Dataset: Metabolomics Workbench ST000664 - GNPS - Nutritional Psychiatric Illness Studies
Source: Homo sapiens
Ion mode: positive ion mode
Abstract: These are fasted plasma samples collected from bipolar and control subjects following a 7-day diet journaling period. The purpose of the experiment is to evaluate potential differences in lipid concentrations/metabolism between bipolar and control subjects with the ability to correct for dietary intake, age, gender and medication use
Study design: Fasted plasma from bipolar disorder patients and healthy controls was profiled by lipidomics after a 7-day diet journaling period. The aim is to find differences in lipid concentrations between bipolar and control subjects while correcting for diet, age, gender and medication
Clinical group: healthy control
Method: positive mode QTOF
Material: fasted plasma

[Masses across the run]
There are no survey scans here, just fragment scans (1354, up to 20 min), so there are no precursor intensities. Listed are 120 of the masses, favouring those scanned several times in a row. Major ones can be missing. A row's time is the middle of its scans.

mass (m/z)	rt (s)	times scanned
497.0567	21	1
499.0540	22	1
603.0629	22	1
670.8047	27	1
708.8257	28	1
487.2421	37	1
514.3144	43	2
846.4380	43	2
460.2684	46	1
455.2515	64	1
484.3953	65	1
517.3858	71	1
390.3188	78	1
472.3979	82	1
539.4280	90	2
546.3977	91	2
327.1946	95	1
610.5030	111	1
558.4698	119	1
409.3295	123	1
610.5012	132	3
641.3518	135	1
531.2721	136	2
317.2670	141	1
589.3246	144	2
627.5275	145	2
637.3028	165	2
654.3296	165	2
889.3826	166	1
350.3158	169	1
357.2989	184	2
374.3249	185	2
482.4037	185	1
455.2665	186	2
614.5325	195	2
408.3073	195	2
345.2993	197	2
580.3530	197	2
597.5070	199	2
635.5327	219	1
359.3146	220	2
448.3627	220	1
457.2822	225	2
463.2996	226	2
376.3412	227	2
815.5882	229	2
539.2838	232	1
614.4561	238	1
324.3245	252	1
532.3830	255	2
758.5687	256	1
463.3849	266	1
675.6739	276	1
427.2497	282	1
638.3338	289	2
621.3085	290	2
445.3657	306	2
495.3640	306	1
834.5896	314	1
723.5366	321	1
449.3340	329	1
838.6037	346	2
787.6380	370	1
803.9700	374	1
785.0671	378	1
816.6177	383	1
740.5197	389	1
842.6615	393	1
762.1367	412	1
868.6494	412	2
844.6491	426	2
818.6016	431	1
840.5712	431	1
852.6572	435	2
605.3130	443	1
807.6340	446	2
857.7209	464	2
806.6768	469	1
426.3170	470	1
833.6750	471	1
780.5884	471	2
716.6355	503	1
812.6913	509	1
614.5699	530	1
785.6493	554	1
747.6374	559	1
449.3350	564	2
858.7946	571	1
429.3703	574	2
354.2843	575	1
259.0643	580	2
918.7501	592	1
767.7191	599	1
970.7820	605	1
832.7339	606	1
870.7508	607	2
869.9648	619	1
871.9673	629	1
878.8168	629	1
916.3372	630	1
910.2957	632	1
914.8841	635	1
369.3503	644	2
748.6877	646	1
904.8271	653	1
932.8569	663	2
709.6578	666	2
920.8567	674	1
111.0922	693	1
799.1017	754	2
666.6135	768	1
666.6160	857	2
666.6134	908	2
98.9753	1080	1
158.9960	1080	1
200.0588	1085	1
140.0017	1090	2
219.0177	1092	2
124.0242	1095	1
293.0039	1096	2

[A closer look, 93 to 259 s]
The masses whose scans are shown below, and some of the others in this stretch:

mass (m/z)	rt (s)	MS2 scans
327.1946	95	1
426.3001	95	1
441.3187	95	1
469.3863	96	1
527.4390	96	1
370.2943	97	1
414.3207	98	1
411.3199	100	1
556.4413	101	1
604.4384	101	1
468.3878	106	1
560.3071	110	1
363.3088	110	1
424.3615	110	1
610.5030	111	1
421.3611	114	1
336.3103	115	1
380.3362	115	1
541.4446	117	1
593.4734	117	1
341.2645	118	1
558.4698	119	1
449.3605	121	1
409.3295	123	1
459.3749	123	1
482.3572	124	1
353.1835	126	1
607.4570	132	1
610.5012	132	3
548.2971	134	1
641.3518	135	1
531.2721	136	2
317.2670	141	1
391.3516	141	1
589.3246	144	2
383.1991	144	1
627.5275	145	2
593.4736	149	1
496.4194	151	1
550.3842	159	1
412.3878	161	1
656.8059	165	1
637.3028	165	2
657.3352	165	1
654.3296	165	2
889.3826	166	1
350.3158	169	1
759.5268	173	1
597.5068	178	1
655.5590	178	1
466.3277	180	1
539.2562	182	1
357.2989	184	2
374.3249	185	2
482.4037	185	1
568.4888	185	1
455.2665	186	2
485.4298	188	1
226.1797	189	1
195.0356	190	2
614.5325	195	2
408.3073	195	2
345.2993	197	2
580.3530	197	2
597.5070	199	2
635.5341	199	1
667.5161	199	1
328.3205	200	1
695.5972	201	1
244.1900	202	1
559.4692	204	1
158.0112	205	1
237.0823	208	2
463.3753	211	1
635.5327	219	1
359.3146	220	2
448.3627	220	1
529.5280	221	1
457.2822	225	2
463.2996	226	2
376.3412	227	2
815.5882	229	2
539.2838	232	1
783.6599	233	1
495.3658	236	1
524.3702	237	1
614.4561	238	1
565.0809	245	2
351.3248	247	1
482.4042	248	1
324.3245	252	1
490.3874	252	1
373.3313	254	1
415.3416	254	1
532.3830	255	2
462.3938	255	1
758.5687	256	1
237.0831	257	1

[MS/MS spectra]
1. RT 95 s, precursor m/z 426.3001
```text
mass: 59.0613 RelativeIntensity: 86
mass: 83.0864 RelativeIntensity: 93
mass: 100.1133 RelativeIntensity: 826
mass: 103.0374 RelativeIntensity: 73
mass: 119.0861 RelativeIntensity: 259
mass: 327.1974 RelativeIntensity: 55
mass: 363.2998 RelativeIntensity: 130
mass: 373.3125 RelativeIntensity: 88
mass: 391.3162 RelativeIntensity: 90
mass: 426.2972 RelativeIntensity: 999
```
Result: Best ion formula, uncertain: C27H40NO3+.
Peaks:
- 83.0864 C6H11+
- 100.1133 C6H14N+
- 119.0861 C9H11+
- 327.1974 C21H27O3+
- 426.2972 C27H40NO3+ precursor

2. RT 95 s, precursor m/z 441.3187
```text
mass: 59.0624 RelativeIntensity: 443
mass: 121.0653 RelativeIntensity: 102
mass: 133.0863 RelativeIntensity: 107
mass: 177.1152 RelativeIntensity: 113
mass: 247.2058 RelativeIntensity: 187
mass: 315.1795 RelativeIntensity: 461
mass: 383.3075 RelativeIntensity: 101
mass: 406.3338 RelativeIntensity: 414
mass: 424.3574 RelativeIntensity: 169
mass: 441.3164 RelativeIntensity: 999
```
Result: Fragments with one fitting formula: 121.0653 C8H9O+.

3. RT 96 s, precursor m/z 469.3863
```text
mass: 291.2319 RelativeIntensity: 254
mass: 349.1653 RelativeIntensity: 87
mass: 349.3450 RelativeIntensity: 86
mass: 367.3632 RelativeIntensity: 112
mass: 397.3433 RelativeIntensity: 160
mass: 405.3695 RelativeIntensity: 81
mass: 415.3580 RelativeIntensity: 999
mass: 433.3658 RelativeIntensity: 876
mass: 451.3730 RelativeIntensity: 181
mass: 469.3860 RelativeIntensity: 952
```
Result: Ion C28H53O5+, likely [M+H]+ of C28H52O5; structure open. A better scan would help confirm this.
Peaks:
- 349.3450 C24H45O+
- 415.3580 C28H47O2+
- 433.3658 C28H49O3+
- 469.3860 C28H53O5+ precursor

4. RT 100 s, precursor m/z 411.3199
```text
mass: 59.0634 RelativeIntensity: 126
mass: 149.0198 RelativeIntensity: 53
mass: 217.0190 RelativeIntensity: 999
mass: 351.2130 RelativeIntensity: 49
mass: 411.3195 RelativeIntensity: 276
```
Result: Best ion formula, uncertain: C23H43N2O4+. This ion alone may not settle the call. Some main peaks are unassigned, so the spectrum may be mixed.

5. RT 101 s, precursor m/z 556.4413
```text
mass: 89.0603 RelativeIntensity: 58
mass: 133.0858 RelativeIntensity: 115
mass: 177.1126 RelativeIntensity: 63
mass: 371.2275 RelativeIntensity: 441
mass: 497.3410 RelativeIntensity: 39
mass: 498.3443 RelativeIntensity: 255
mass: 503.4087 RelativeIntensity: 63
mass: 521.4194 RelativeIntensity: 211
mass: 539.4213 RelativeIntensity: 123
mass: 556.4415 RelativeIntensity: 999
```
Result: Tentatively Octaethylene glycol monododecyl ether, CCCCCCCCCCCCOCCOCCOCCOCCOCCOCCOCCOCCO or a related isomer (C28H58O9, [M+NH4]+). Class: Organooxygen compounds.
Peaks:
- 89.0603 C4H9O2+
- 133.0858 C6H13O3+
- 177.1126 C8H17O4+
- 371.2275 C16H35O9+
- 556.4415 C28H62NO9+ precursor

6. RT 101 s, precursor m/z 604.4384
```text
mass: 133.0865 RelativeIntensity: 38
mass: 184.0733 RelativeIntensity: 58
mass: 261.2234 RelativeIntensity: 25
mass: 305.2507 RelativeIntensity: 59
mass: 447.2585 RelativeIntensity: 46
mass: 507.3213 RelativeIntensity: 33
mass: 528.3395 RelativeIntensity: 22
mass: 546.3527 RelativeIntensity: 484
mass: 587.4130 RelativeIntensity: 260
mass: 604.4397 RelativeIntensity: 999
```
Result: Precursor loses NH3 to 587.4130. Fragments with one fitting formula: 133.0865 C6H13O3+.

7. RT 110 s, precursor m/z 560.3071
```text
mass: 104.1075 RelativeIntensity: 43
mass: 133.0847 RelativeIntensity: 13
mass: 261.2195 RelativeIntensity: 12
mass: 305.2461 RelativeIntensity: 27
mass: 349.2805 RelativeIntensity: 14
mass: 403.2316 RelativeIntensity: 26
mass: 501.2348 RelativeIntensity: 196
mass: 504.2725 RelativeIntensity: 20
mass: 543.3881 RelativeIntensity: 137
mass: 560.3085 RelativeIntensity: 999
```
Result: Likely the lipid LPC 18:1 (C26H52NO7P, [M+K]+).
Peaks:
- 104.1075 C5H14NO+
- 305.2461 C20H33O2+
- 501.2348 C23H43KO7P+
- 560.3085 C26H52KNO7P+ precursor

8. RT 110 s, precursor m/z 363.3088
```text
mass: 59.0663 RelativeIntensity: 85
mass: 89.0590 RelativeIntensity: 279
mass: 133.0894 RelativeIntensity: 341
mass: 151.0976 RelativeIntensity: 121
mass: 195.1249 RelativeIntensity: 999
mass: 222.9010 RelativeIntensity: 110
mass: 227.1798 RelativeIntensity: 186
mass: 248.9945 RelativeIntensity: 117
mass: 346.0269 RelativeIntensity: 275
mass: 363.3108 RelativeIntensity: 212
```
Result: Ion formula C20H43O5+; adduct and structure open. A better scan would help confirm this. Some main peaks are unassigned, so the spectrum may be mixed.

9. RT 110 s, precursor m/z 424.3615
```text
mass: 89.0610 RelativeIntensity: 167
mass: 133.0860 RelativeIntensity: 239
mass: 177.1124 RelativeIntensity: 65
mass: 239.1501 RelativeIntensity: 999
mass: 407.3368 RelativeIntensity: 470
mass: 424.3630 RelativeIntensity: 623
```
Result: Likely Laureth-5, CCCCCCCCCCCCOCCOCCOCCOCCOCCO or a close isomer (C22H46O6, [M+NH4]+). Class: Organooxygen compounds.
Peaks:
- 239.1501 C10H23O6+
- 407.3368 C22H47O6+
- 424.3630 C22H50NO6+ precursor

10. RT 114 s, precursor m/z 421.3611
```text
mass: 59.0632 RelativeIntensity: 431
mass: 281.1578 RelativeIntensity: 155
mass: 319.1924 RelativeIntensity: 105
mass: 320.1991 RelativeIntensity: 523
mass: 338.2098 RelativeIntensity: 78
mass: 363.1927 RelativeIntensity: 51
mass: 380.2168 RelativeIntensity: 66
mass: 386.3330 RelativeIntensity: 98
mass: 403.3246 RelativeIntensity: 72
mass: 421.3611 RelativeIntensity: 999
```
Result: Ion formula C22H49N2O5+; adduct and structure open. This ion alone may not settle the call.

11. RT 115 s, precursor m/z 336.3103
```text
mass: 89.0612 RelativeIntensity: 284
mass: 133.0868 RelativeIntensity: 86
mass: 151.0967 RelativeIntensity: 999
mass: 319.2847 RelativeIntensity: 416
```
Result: Tentatively Triethylene Glycol Monododecyl Ether, CCCCCCCCCCCCOCCOCCOCCO or a related isomer (C18H38O4, [M+NH4]+). Class: Organooxygen compounds.
Peaks:
- 151.0967 C6H15O4+
- 319.2847 C18H39O4+

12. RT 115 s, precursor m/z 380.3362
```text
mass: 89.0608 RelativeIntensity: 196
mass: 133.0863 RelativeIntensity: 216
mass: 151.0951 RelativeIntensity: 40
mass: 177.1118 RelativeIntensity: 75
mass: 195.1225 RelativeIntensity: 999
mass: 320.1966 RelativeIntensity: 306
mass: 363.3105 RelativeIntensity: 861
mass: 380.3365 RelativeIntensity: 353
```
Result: Likely 3,6,9,12-Tetraoxatetracosan-1-ol, CCCCCCCCCCCCOCCOCCOCCOCCO or a close isomer (C20H42O5, [M+NH4]+). Class: Organooxygen compounds.
Peaks:
- 195.1225 C8H19O5+
- 363.3105 C20H43O5+
- 380.3365 C20H46NO5+ precursor

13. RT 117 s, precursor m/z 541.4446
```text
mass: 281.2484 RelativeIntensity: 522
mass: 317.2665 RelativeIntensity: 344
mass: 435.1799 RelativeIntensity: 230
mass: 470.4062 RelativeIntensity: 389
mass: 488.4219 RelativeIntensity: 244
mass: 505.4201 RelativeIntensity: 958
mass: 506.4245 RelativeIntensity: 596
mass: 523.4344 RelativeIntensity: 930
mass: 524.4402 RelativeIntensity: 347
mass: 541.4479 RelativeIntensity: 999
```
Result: Best ion formula, uncertain: C32H61O6+. A better scan would help confirm this.

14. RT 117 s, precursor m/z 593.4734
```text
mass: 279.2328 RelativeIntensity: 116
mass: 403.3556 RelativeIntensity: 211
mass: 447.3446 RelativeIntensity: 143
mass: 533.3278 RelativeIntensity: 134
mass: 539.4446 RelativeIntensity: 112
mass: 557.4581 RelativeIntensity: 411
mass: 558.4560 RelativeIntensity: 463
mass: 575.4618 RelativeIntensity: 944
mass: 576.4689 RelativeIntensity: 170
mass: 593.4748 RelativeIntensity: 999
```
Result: Best ion formula, uncertain: C36H65O6+. A better scan would help confirm this.

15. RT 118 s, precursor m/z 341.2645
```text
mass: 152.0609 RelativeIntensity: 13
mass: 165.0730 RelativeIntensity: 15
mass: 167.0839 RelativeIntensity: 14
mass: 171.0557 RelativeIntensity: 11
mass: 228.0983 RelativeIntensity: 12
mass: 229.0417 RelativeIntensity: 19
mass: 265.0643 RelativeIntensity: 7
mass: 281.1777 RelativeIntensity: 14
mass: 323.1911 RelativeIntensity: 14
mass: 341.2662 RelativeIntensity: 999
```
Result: Elutes with scan 11, and together they fit one molecule, C18H38O4, as [M+NH4]+ there and [M+Na]+ here. So this ion is probably C18H38NaO4+.

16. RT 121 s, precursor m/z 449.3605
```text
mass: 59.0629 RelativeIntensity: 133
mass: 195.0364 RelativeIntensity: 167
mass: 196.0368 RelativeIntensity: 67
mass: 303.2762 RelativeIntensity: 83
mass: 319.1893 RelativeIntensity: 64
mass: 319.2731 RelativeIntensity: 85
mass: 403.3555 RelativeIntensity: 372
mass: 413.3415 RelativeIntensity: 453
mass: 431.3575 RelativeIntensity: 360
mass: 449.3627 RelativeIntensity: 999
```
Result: Best ion formula, uncertain: C28H49O4+. A better scan would help confirm this.

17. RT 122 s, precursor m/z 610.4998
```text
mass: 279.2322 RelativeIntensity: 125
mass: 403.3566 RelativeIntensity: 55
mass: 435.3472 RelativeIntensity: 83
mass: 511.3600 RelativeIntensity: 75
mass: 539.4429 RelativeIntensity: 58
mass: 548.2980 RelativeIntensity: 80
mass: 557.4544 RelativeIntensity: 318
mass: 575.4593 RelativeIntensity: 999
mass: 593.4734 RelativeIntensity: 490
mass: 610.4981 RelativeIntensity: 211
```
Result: Ion formula C36H68NO6+; adduct and structure open. A better scan would help confirm this.

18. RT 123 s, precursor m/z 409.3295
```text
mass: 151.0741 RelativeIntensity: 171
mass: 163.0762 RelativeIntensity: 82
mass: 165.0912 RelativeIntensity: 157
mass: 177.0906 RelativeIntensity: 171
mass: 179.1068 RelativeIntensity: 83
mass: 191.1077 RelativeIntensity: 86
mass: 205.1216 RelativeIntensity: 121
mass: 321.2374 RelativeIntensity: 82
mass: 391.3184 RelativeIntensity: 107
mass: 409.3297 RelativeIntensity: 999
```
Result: Best ion formula, uncertain: C25H45O4+. A better scan would help confirm this.
Peaks:
- 163.0762 C10H11O2+
- 165.0912 C10H13O2+
- 177.0906 C11H13O2+
- 179.1068 C11H15O2+
- 191.1077 C12H15O2+
- 205.1216 C13H17O2+
- 391.3184 C25H43O3+
- 409.3297 C25H45O4+ precursor

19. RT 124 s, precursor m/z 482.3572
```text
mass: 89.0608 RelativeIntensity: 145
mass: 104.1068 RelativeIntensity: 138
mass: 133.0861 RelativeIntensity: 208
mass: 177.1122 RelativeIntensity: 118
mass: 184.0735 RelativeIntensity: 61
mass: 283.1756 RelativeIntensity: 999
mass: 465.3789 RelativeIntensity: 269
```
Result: Best ion formula, uncertain: C24H53NO6P+.

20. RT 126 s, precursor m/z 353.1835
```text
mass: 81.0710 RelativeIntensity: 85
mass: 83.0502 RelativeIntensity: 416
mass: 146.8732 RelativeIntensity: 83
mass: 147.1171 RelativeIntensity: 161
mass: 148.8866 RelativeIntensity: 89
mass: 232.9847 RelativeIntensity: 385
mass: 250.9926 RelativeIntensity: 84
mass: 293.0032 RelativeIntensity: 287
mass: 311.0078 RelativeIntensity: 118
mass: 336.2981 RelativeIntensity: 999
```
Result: Fragments with one fitting formula: 147.1171 C11H15+, 83.0502 C5H7O+, 81.0710 C6H9+.

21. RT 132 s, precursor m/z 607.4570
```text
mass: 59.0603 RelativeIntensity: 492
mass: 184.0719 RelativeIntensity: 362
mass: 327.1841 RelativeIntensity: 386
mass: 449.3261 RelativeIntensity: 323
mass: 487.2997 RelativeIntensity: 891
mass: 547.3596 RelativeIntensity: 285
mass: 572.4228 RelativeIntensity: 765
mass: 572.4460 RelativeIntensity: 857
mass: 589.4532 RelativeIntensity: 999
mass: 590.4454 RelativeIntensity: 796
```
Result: Precursor loses H2O + NH3 to 572.4228. Fragments with one fitting formula: 59.0603 C2H7N2+.

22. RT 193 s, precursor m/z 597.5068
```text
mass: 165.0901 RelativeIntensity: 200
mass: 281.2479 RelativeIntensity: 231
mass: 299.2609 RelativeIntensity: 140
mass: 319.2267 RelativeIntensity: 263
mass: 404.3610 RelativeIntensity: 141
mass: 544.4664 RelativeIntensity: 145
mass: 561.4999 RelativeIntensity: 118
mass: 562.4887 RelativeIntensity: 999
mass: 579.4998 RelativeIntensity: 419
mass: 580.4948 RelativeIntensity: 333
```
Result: Best ion formula, uncertain: C36H69O6+.

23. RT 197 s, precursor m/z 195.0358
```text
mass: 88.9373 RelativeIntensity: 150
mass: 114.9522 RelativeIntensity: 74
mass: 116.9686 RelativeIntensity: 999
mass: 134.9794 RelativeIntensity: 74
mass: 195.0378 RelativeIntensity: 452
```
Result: Likely inorganic or metal-containing ion.

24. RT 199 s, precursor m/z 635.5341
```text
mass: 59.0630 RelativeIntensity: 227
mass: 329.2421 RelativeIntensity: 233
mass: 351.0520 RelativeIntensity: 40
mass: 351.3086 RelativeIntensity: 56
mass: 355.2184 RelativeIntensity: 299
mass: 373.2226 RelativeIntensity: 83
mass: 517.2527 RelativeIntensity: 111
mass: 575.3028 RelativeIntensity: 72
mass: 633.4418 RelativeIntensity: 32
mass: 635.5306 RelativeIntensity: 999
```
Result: Best ion formula, uncertain: C38H71N2O5+. This ion alone may not settle the call.

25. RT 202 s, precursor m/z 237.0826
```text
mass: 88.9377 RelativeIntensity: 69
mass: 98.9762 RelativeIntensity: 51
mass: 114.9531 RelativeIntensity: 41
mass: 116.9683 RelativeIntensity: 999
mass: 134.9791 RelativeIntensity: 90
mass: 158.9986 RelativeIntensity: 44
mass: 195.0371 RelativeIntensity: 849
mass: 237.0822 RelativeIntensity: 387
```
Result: Likely inorganic or metal-containing ion.

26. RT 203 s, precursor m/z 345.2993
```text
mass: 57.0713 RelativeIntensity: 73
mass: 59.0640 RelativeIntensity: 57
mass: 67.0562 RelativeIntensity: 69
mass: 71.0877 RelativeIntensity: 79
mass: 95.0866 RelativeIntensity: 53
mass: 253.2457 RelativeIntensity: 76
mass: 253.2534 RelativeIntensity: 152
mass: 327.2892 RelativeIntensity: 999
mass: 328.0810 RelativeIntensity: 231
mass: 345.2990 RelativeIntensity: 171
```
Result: Tentatively the lipid MG 17:0 (C20H40O4, [M+H]+). A better scan would help confirm this.
Peaks:
- 95.0866 C7H11+
- 253.2534 C17H33O+
- 327.2892 C20H39O3+
- 345.2990 C20H41O4+ precursor

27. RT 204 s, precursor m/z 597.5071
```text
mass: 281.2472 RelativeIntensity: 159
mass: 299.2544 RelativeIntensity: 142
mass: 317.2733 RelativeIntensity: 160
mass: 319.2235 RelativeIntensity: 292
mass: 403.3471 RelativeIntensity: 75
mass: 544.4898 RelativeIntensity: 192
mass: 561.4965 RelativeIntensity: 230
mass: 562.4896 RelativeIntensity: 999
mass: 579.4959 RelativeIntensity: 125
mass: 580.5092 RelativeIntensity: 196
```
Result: Best ion formula, uncertain: C36H69O6+.

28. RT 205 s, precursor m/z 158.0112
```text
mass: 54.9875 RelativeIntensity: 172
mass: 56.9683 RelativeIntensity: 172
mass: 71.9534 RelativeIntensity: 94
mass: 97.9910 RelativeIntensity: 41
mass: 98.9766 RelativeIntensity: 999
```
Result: Likely inorganic or metal-containing ion.

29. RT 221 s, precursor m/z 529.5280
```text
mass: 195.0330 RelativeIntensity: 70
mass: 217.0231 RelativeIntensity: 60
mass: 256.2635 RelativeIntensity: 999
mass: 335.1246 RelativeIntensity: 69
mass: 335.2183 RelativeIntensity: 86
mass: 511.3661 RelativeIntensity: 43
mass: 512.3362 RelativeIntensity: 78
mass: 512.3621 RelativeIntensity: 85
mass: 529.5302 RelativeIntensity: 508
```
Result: Ranked ion formulas (unconfirmed): C32H69N2O3+, score 0.28.

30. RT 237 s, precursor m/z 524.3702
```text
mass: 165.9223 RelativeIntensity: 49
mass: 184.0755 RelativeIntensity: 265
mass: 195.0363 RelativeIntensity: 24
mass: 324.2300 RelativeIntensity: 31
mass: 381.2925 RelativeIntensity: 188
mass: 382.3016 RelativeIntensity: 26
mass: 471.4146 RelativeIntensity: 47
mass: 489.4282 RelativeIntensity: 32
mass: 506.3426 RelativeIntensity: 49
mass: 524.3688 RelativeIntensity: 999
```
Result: Ion formula C26H55NO7P+; adduct and structure open. Class: Glycerophospholipids.
Peaks:
- 184.0755 C12H10NO+
- 324.2300 C15H35NO4P+
- 524.3688 C26H55NO7P+ precursor

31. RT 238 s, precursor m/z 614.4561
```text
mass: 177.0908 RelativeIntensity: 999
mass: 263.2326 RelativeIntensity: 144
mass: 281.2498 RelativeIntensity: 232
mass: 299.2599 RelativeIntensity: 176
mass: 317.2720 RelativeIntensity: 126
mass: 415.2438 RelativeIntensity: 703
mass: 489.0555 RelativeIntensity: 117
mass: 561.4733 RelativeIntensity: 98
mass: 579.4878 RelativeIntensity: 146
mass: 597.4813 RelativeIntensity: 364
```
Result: Unknown.

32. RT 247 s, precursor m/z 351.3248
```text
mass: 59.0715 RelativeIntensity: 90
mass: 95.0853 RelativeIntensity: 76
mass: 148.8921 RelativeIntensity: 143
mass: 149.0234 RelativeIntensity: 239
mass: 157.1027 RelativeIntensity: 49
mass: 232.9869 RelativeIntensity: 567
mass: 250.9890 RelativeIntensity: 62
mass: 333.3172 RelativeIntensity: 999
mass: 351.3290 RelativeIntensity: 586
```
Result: Precursor loses H2O to 333.3172. Fragments with one fitting formula: 95.0853 C7H11+.

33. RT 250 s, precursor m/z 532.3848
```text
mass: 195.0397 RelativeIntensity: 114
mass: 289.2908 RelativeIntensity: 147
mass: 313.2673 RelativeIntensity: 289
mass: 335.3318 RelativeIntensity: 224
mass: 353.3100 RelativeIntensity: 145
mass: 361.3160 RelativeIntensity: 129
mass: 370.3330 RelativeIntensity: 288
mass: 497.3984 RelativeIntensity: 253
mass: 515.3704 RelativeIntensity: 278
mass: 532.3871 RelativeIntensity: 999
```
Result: Precursor loses C6H10O5 to 370.3330.

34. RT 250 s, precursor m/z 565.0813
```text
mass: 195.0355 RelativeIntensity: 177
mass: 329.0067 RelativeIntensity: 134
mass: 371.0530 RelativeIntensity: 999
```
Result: Ranked ion formulas (unconfirmed): C16H27N2O16P2+, score 0.28.

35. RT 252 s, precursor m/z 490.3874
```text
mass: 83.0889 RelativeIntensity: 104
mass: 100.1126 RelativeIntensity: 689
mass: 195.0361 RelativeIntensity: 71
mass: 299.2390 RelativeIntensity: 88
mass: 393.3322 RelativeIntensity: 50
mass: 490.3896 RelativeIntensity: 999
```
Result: Ion formula C30H52NO4+; adduct and structure open. Class: Steroids and steroid derivatives.
Peaks:
- 100.1126 C6H14N+
- 299.2390 C21H31O+
- 490.3896 C30H52NO4+ precursor

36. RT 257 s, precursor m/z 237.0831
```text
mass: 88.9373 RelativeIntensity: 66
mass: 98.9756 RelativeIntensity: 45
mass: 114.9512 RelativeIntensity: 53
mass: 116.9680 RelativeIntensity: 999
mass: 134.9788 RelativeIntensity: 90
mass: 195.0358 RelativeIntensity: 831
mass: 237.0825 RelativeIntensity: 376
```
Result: Likely inorganic or metal-containing ion.

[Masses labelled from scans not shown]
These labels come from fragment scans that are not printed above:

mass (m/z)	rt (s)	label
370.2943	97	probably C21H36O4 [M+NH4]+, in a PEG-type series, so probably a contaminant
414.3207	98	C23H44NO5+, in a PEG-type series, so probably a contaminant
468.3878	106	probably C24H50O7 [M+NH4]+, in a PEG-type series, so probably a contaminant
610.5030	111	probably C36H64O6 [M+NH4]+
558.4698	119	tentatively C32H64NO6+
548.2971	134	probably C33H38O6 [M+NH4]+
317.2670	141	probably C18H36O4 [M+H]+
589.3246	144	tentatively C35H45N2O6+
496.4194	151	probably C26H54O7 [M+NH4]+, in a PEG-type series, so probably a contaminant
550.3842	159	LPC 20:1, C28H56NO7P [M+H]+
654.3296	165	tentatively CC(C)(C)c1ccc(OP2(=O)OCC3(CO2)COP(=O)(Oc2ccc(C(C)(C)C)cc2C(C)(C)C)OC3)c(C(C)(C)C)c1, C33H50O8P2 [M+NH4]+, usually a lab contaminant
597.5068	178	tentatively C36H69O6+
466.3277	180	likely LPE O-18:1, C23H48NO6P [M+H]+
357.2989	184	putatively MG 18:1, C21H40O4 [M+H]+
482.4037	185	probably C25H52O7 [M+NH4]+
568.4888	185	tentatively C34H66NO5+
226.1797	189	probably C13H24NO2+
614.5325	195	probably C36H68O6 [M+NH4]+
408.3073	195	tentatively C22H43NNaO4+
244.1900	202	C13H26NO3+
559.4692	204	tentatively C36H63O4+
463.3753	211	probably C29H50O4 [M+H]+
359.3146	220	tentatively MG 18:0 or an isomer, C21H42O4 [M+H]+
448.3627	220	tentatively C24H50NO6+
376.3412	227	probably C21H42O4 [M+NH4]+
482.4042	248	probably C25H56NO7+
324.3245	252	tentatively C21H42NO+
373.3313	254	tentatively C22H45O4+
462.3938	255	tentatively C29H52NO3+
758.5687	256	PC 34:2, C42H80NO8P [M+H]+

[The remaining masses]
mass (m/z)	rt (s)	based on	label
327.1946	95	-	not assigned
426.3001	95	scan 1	tentatively C27H40NO3+
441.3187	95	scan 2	not assigned
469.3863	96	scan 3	probably C28H52O5 [M+H]+
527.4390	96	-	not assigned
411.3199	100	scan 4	tentatively C23H43N2O4+ (the spectrum may be mixed)
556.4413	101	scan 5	tentatively Octaethylene glycol monododecyl ether or an isomer, C28H58O9 [M+NH4]+, usually a lab contaminant
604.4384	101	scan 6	not assigned
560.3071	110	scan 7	likely LPC 18:1, C26H52NO7P [M+K]+
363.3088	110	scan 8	probably C20H43O5+ (the spectrum may be mixed)
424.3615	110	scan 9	likely Laureth-5 or an isomer, C22H46O6 [M+NH4]+, usually a lab contaminant
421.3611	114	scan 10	probably C22H49N2O5+
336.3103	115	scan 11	tentatively Triethylene Glycol Monododecyl Ether or an isomer, C18H38O4 [M+NH4]+, usually a lab contaminant
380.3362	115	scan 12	likely 3,6,9,12-Tetraoxatetracosan-1-ol or an isomer, C20H42O5 [M+NH4]+, usually a lab contaminant
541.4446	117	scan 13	tentatively C32H61O6+
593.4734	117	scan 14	tentatively C36H65O6+
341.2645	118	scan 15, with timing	probably [M+Na]+ of the molecule that gives 336.3103 (tentatively Triethylene Glycol Monododecyl Ether or an isomer), usually a lab contaminant
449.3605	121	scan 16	tentatively C28H49O4+
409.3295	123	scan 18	tentatively C25H45O4+
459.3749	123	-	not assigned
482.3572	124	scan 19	tentatively C24H53NO6P+
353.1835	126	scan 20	not assigned
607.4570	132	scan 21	not assigned
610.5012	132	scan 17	probably C36H68NO6+
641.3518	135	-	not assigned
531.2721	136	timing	probably [M+H]+ of the molecule that gives 548.2971 (C33H38O6)
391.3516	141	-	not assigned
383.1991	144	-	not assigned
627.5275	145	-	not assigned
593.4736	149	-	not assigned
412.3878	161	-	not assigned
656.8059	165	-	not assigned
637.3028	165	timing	probably [M+H]+ of the molecule that gives 654.3296 (C33H50O8P2), usually a lab contaminant
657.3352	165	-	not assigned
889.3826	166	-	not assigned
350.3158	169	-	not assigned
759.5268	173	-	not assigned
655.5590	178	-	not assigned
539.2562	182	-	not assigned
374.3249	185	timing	probably [M+NH4]+ of the molecule that gives 357.2989 (putatively MG 18:1)
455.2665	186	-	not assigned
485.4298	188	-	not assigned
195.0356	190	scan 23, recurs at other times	probably an inorganic or metal-containing ion (perhaps background, or a peak's tail)
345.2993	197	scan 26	tentatively MG 17:0, C20H40O4 [M+H]+
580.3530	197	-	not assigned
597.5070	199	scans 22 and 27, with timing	probably [M+H]+ of the molecule that gives 614.5325 (C36H68O6)
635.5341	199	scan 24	tentatively C38H71N2O5+
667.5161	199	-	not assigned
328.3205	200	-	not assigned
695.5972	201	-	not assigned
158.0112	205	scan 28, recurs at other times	probably an inorganic or metal-containing ion (perhaps background, or a peak's tail)
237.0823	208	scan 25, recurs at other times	probably an inorganic or metal-containing ion (perhaps background, or a peak's tail)
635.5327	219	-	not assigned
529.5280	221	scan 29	not assigned
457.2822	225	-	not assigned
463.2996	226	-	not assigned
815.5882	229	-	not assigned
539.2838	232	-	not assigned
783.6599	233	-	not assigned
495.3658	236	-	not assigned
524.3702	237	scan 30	C26H55NO7P+
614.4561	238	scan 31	not assigned
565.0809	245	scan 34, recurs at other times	not assigned (perhaps background, or a peak's tail)
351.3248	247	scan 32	not assigned
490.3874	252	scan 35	C30H52NO4+
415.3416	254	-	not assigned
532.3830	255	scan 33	not assigned
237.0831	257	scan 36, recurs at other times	probably an inorganic or metal-containing ion (perhaps background, or a peak's tail)

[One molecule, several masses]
- At 115 s, 2 masses probably come from one molecule, tentatively Triethylene Glycol Monododecyl Ether or an isomer (C18H38O4), usually a lab contaminant: 336.3103 [M+NH4]+ and 341.2645 [M+Na]+.
- At 134 s, 2 masses probably come from one molecule, C33H38O6: 548.2971 [M+NH4]+ and 531.2721 [M+H]+.
- At 165 s, 2 masses probably come from one molecule, tentatively CC(C)(C)c1ccc(OP2(=O)OCC3(CO2)COP(=O)(Oc2ccc(C(C)(C)C)cc2C(C)(C)C)OC3)c(C(C)(C)C)c1 (C33H50O8P2), usually a lab contaminant: 654.3296 [M+NH4]+ and 637.3028 [M+H]+.
- At 184 s, 2 masses probably come from one molecule, putatively MG 18:1 (C21H40O4): 357.2989 [M+H]+ and 374.3249 [M+NH4]+.
- At 195 s, 2 masses probably come from one molecule, C36H68O6: 614.5325 [M+NH4]+ and 597.5070 [M+H]+.